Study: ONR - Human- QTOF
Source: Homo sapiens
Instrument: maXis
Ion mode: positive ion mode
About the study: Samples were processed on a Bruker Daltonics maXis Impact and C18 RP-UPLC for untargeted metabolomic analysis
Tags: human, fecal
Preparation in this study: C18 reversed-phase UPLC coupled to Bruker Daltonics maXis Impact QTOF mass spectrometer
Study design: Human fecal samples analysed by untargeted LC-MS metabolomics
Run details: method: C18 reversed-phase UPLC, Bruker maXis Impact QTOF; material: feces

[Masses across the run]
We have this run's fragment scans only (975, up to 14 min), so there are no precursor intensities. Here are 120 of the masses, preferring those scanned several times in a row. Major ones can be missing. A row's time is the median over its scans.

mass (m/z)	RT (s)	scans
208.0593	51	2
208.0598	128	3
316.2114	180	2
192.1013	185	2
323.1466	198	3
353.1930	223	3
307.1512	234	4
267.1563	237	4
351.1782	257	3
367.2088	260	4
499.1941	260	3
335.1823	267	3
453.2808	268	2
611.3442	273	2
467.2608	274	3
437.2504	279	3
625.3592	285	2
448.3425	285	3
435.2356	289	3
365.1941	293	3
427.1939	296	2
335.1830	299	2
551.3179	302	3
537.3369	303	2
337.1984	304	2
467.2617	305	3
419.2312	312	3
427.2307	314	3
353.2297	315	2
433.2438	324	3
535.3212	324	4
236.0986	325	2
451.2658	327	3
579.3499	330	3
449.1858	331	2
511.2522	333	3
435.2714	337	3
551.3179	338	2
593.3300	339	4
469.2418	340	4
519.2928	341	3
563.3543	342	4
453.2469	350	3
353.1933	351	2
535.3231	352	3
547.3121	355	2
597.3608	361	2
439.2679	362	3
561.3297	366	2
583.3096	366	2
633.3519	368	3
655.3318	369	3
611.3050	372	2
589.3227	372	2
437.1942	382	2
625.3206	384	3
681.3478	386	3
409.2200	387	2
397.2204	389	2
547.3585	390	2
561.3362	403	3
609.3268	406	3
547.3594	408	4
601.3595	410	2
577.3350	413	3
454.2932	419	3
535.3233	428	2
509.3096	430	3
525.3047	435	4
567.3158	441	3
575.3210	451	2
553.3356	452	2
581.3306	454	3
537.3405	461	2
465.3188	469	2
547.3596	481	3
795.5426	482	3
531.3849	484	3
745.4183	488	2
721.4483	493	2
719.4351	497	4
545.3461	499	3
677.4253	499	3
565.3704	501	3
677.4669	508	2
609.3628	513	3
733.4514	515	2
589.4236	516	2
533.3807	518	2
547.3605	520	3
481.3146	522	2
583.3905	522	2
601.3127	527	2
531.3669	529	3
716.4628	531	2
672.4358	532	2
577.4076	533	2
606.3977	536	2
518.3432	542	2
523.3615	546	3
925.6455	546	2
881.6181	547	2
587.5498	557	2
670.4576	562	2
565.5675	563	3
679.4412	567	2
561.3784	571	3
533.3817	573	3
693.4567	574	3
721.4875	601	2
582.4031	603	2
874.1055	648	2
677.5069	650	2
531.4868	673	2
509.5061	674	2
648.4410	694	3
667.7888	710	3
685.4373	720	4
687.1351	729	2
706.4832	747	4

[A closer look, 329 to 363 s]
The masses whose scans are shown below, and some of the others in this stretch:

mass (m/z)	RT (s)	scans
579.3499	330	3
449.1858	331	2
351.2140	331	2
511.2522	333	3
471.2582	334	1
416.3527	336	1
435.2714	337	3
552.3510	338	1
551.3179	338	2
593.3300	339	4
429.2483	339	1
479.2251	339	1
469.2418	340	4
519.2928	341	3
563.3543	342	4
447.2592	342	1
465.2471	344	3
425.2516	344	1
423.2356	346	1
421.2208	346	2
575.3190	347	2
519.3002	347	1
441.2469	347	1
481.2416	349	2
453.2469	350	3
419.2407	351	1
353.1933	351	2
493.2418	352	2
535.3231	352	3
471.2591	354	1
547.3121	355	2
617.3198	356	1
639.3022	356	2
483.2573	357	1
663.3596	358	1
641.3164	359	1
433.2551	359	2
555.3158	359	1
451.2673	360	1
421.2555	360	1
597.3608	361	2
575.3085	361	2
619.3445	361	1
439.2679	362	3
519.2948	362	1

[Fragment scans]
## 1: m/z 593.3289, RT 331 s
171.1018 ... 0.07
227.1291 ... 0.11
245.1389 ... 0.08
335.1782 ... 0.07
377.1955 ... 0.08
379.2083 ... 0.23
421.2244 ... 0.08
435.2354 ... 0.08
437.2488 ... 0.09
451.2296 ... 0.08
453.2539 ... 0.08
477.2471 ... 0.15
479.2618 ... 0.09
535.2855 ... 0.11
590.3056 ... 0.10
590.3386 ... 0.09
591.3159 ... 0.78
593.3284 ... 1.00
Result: Best ion formula, uncertain: C30H50NaO10+. A better scan would help confirm this.

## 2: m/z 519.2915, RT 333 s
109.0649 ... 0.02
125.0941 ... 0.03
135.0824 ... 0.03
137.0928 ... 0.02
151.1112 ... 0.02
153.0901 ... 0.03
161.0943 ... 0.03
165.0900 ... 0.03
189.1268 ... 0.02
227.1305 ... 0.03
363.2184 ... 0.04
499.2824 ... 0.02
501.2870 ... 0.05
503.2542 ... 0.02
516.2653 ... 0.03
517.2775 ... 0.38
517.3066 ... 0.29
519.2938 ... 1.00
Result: Best ion formula, uncertain: C27H44NaO8+. A better scan would help confirm this.

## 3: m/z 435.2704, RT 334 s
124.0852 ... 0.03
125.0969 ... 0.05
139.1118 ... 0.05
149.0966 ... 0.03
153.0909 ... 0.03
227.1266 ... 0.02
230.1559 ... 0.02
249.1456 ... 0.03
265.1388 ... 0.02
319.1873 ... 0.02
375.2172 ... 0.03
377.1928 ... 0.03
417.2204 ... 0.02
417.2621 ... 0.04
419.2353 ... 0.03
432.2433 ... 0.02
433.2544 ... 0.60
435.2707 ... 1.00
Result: Best ion formula, uncertain: C23H40NaO6+. A better scan would help confirm this.

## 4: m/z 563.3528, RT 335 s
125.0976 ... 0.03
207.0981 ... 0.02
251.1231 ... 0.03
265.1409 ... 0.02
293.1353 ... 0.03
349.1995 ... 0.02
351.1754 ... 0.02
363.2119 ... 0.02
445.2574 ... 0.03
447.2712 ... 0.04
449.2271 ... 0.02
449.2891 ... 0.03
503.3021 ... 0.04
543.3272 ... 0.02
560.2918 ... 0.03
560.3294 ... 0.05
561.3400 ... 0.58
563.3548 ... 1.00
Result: Best ion formula, uncertain: C30H52NaO8+. A better scan would help confirm this.

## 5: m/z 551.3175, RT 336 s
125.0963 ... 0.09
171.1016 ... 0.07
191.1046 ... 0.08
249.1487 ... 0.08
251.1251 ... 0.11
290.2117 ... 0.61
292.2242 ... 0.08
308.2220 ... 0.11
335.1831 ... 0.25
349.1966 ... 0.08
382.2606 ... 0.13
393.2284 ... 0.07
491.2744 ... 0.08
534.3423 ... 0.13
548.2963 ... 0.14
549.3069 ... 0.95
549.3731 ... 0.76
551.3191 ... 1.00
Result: Small ions: 171.1016 C9H15O3+, 125.0963 C8H13O+.

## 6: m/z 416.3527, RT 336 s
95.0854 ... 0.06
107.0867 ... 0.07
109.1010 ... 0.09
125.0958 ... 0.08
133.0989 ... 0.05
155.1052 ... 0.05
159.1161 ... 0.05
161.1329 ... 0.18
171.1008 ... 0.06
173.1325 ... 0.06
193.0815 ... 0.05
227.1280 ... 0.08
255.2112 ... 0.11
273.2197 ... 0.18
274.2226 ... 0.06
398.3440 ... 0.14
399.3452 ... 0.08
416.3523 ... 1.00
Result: Tentatively Tomatidine, CC1CCC2(NC1)OC1CC3C4CCC5CC(O)CCC5(C)C4CCC3(C)C1C2C (C27H45NO2, [M+H]+).

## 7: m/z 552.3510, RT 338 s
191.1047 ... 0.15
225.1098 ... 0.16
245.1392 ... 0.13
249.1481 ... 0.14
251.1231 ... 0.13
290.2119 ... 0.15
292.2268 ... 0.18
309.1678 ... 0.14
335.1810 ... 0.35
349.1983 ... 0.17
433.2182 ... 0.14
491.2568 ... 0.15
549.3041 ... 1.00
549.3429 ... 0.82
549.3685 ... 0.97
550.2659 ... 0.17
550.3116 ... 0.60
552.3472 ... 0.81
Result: Not annotated.

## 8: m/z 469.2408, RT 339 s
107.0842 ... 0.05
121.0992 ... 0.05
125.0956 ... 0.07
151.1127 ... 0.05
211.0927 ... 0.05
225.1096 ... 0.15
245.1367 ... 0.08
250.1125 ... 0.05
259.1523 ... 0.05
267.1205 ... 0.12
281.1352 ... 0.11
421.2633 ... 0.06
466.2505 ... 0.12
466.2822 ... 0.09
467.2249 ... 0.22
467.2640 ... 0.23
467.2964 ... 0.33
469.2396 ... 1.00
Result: The ion is C22H38NaO9+.

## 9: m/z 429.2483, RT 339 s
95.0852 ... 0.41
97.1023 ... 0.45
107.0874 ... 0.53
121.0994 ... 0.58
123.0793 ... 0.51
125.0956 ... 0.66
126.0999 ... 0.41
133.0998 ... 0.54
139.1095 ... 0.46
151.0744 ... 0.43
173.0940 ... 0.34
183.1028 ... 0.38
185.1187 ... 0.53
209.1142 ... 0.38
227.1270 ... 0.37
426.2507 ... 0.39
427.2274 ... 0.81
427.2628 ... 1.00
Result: Best ion formula, uncertain: C22H37O8+.

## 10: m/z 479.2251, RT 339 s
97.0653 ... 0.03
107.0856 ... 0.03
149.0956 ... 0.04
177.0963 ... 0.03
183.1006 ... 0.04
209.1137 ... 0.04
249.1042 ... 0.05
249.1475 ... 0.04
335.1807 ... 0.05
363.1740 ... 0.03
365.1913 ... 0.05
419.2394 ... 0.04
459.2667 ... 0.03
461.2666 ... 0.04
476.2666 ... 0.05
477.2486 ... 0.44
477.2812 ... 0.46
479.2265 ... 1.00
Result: Best ion formula, uncertain: C23H36NaO9+. This spectrum alone may not be enough to confirm it.

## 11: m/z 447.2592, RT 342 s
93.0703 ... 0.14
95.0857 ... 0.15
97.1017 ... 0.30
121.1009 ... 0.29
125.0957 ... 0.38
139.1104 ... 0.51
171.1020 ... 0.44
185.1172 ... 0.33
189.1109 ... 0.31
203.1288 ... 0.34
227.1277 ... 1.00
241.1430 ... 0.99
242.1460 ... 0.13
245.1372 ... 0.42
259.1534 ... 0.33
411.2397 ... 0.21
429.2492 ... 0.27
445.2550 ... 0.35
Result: Best ion formula, uncertain: C22H39O9+.
Peaks:
429.2492 C22H37O8+ (H2O lost)
259.1534 C13H23O5+ (C9H16O4 lost)
245.1372 C12H21O5+
241.1430 C13H21O4+
227.1277 C12H19O4+
189.1109 C9H17O4+
185.1172 C10H17O3+
171.1020 C9H15O3+
125.0957 C8H13O+
121.1009 C9H13+
97.1017 C7H13+
95.0857 C7H11+
93.0703 C7H9+

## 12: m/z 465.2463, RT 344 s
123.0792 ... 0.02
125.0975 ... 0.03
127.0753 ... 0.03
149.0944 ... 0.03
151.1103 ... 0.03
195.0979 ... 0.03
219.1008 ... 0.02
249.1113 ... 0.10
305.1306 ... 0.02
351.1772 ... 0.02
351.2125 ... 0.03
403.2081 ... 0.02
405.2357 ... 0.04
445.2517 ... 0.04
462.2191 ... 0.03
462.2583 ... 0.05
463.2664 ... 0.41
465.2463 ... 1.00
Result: Best ion formula, uncertain: C23H38NaO8+.

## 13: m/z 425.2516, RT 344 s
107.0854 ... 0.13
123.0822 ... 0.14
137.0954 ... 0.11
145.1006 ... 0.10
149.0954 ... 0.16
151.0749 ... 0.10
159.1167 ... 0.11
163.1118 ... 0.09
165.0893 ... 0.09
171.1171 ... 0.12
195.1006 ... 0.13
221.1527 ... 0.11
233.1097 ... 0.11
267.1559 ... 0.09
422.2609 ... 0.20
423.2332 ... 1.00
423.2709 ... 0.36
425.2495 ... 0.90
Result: Best ion formula, uncertain: C21H38NaO7+. This ion alone may not settle the call.

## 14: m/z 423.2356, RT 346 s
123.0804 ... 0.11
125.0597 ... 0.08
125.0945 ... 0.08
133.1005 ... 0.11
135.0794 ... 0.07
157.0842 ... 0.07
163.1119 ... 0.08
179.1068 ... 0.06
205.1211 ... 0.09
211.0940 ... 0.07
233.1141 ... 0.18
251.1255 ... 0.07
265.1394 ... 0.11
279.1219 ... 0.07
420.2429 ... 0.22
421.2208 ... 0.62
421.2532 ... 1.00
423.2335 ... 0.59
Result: Small ions: 163.1119 C11H15O+, 133.1005 C10H13+, 125.0597 C7H9O2+, 123.0804 C8H11O+.

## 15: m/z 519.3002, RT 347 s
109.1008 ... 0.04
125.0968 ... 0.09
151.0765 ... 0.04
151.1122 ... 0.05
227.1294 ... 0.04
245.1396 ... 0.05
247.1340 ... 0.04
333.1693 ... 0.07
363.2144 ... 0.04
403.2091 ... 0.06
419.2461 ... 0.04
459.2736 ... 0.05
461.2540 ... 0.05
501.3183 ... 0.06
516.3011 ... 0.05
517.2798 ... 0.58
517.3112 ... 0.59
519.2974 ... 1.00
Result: Small ions: 151.1122 C10H15O+, 109.1008 C8H13+.

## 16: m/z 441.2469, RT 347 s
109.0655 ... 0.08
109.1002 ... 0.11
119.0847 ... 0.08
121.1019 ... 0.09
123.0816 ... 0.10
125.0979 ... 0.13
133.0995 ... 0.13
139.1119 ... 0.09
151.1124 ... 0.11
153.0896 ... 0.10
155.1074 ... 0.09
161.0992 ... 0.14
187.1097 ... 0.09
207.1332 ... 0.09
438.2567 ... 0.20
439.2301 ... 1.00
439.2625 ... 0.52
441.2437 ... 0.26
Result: Small ions: 139.1119 C9H15O+, 119.0847 C9H11+.

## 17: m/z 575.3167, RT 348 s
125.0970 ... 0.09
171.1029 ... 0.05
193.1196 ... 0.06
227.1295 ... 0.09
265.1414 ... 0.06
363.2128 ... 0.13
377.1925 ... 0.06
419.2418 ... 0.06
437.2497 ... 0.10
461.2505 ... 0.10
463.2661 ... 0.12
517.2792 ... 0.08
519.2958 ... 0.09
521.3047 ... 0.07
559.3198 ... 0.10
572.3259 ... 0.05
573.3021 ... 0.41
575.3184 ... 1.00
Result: Best ion formula, uncertain: C30H48NaO9+. A better scan would help confirm this.

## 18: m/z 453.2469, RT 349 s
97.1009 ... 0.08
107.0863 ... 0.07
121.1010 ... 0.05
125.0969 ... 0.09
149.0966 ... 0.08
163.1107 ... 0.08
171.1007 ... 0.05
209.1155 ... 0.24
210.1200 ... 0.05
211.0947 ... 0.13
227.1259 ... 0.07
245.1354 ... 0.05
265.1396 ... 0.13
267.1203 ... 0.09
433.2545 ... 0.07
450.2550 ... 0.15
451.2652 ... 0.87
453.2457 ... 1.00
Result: Small ions: 149.0966 C10H13O+, 121.1010 C9H13+, 97.1009 C7H13+.

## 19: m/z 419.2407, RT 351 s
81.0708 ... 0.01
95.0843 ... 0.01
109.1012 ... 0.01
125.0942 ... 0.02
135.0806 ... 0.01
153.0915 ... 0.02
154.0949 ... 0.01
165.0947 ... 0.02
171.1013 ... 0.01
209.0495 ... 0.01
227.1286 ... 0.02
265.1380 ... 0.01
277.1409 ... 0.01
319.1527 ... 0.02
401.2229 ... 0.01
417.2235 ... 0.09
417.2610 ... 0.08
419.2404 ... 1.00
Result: Best ion formula, uncertain: C22H36NaO6+.

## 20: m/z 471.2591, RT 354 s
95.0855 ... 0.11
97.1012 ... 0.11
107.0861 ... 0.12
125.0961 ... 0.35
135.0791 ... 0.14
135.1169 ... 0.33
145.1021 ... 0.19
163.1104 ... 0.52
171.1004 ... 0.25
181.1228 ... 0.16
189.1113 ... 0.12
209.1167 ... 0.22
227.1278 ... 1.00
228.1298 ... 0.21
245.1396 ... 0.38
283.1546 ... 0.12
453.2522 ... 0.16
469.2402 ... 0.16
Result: C24H39O9+; most likely C24H38O9 as [M+H]+. No structure assigned. (p = 0.74).
Peaks:
283.1546 C15H23O5+ (C9H16O4 lost)
227.1278 C12H19O4+
209.1167 C12H17O3+
189.1113 C9H17O4+
181.1228 C11H17O2+
171.1004 C9H15O3+
135.1169 C10H15+
125.0961 C8H13O+
107.0861 C8H11+
97.1012 C7H13+
95.0855 C7H11+

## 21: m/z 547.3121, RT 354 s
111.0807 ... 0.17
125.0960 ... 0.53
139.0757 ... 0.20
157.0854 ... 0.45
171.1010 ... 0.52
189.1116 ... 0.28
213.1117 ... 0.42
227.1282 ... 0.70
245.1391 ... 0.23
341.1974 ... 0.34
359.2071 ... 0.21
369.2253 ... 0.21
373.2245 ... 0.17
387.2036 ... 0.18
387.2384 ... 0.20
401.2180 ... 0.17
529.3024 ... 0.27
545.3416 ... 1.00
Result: Losses from the precursor: H2O to 529.3024. Small ions: 139.0757 C8H11O2+, 125.0960 C8H13O+, 111.0807 C7H11O+.

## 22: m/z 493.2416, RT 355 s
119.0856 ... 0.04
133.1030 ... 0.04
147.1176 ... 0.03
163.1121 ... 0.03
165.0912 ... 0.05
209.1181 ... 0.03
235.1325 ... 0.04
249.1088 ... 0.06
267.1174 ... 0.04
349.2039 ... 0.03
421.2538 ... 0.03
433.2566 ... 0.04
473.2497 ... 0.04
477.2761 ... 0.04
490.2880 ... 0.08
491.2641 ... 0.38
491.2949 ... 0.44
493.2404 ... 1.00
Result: Comes out with scan 20, and the two masses fit one molecule, C24H38O9, as [M+H]+ there and [M+Na]+ here. That would make the ion C24H38NaO9+.

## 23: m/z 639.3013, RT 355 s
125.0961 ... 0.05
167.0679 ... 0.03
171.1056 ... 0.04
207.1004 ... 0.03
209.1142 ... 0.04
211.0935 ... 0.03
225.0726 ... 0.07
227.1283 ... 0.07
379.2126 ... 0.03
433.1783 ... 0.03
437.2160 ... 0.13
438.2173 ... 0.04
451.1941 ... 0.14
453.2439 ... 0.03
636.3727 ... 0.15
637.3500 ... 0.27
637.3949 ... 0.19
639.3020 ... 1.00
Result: Small ions: 125.0961 C8H13O+.

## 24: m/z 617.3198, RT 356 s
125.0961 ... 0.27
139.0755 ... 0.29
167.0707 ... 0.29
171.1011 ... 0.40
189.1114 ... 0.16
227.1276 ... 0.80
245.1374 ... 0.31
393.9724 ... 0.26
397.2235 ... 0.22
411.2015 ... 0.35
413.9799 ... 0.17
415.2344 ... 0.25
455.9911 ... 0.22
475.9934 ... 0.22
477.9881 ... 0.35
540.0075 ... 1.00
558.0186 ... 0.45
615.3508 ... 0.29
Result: Small ions: 167.0707 C9H11O3+, 125.0961 C8H13O+.

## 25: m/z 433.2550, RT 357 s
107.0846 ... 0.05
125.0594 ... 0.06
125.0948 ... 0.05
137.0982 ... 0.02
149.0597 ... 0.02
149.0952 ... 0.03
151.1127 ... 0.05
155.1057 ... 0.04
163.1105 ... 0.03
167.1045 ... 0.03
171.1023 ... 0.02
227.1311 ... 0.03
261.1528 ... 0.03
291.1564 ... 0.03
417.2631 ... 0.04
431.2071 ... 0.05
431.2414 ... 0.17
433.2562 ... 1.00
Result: Small ions: 125.0594 C7H9O2+, 107.0846 C8H11+.

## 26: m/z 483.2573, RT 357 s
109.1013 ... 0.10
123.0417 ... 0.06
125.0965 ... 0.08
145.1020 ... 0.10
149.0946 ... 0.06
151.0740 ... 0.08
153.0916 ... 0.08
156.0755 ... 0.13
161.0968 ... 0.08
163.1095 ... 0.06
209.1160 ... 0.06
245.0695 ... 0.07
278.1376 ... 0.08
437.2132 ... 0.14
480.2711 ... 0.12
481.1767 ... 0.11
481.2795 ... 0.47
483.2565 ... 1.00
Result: Small ions: 125.0965 C8H13O+, 109.1013 C8H13+.

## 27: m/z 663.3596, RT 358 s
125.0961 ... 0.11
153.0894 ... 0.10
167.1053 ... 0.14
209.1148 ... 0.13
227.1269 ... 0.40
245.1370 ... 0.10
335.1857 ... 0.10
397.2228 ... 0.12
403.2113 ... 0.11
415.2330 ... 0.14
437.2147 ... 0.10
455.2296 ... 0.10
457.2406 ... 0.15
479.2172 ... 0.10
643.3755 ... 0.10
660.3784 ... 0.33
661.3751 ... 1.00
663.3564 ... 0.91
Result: Small ions: 125.0961 C8H13O+.

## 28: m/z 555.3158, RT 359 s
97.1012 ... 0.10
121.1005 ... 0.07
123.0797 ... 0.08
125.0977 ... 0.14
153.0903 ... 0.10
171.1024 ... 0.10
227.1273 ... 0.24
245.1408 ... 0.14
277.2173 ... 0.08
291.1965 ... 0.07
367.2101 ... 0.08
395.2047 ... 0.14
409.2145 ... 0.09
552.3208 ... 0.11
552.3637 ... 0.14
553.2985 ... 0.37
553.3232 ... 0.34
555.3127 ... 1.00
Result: Small ions: 121.1005 C9H13+, 97.1012 C7H13+.

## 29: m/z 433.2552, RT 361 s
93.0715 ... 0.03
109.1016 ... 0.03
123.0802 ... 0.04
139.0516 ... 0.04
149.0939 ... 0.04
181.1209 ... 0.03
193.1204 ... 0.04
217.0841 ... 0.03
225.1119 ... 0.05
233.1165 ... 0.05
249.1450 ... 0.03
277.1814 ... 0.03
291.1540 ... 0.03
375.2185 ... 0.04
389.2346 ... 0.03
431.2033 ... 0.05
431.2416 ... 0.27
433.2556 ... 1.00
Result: Small ions: 123.0802 C8H11O+, 109.1016 C8H13+.

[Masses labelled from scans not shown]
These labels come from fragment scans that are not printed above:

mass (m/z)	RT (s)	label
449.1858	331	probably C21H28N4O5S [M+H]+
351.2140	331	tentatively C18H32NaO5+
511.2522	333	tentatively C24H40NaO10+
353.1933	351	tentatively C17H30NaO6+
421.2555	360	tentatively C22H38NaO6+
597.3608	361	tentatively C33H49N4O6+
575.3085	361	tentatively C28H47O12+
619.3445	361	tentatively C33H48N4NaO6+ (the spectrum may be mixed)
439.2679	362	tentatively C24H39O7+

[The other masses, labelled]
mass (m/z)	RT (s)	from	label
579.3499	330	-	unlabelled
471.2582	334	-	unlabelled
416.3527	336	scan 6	tentatively Tomatidine, C27H45NO2 [M+H]+
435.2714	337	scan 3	tentatively C23H40NaO6+
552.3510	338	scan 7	unlabelled
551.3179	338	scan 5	unlabelled
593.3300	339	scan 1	tentatively C30H50NaO10+
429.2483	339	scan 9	tentatively C22H37O8+
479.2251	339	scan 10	tentatively C23H36NaO9+
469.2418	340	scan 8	probably C22H38NaO9+
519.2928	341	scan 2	tentatively C27H44NaO8+
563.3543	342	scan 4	tentatively C30H52NaO8+
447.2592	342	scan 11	tentatively C22H39O9+
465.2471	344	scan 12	tentatively C23H38NaO8+
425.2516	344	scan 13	tentatively C21H38NaO7+
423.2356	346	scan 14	unlabelled
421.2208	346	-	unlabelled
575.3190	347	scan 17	tentatively C30H48NaO9+
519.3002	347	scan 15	unlabelled
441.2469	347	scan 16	unlabelled
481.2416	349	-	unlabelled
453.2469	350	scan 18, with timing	probably [M+H-H2O]+ of the molecule that gives 471.2591 (C24H38O9)
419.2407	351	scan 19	tentatively C22H36NaO6+
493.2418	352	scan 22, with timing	probably [M+Na]+ of the molecule that gives 471.2591 (C24H38O9)
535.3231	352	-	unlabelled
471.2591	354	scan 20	probably C24H38O9 [M+H]+
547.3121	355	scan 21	unlabelled
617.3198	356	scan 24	unlabelled
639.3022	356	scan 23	unlabelled
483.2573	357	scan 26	unlabelled
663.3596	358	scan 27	unlabelled
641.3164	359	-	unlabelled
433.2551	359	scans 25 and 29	unlabelled
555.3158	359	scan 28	unlabelled
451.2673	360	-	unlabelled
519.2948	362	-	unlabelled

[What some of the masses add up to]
- At 354 s, 3 masses probably come from one molecule, C24H38O9: 471.2591 [M+H]+, 493.2418 [M+Na]+ and 453.2469 [M+H-H2O]+.